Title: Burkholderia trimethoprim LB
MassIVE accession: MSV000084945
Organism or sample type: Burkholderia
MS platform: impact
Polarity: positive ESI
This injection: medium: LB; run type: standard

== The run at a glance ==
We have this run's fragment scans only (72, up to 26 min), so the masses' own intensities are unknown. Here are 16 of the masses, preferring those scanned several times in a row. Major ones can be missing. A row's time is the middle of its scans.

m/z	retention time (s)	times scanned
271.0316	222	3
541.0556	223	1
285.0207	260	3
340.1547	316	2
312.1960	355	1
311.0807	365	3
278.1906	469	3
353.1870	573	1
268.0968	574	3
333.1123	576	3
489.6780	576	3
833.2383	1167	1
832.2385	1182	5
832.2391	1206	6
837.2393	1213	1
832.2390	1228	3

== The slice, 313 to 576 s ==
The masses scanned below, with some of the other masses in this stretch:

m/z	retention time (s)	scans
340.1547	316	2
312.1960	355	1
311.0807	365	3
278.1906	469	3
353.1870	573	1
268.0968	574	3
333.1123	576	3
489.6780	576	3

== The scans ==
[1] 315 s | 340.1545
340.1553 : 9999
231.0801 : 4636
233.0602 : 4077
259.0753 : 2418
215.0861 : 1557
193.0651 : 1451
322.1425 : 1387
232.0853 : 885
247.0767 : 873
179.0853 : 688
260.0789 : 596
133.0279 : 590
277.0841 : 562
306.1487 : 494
Likely formula C20H21NO4 ([M+H]+, ion C20H22NO4+).
Assigned peaks: 340.1553 C20H22NO4+ (precursor); 322.1425 C20H20NO3+ (H2O lost); 277.0841 C18H13O3+; 259.0753 C18H11O2+; 247.0767 C17H11O2+; 231.0801 C17H11O+; 215.0861 C17H11+; 193.0651 C14H9O+; 179.0853 C14H11+; 133.0279 C8H5O2+

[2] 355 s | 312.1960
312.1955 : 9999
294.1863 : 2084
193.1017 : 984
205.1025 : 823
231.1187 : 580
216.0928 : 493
Likely formula C20H25NO2 ([M+H]+, ion C20H26NO2+). Likely class: Dibenzocycloheptenes.
Assigned peaks: 312.1955 C20H26NO2+ (precursor); 294.1863 C20H24NO+ (H2O lost); 231.1187 C18H15+; 193.1017 C15H13+
Structure candidates for C20H25NO2 [M+H]+, most likely first: 13% CN(C)CC(O)CC1(O)c2ccccc2CCc2ccccc21; 3% CN(C)CCCC1(O)c2ccccc2CC(O)c2ccccc21 (in silico); 84% something else

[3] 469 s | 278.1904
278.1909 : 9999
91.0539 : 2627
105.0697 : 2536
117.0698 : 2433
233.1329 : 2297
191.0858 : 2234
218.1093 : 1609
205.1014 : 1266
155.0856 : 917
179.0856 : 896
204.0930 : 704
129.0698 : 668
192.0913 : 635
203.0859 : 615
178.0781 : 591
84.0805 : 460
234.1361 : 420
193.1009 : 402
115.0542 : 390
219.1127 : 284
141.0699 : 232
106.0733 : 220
[M+H]+, C20H23N, CN(C)CCC=C1c2ccccc2CCc2ccccc21, Amitriptyline [level 2]. Belongs to Benzenoids / Dibenzocycloheptenes.
Assigned peaks: 278.1909 C20H24N+ (precursor); 233.1329 C18H17+ (C2H7N lost); 205.1014 C16H13+ (piece *C=C1c2ccccc2CCc2ccccc21); 193.1009 C15H13+ (C5H11N lost); 191.0858 C15H11+ (C5H13N lost); 179.0856 C14H11+ (C6H13N lost); 155.0856 C12H11+; 141.0699 C11H9+; 129.0698 C10H9+; 117.0698 C9H9+; 115.0542 C9H7+; 105.0697 C8H9+; 91.0539 C7H7+ benzyl/tropylium; 84.0805 C5H10N+

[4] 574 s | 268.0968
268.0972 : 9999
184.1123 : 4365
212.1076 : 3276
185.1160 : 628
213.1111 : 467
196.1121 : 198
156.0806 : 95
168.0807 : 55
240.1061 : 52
Ion formula C16H14NO3+; adduct and structure open. Likely class: Coumarins and derivatives.
Assigned peaks: 268.0972 C16H14NO3+ (precursor); 212.1076 C14H14NO+ (C2O2 lost); 196.1121 C14H14N+ (C2O3 lost); 184.1123 C13H14N+ (C3O3 lost)

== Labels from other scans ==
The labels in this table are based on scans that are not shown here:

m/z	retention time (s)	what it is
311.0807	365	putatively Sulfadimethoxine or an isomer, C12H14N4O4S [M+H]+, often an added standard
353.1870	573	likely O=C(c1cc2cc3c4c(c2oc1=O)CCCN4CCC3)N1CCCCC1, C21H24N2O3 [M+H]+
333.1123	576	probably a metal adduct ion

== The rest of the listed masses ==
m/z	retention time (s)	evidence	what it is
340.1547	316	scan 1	probably C20H21NO4 [M+H]+
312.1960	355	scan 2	probably C20H25NO2 [M+H]+
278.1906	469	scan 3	putatively Amitriptyline, C20H23N [M+H]+
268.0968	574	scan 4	C16H14NO3+
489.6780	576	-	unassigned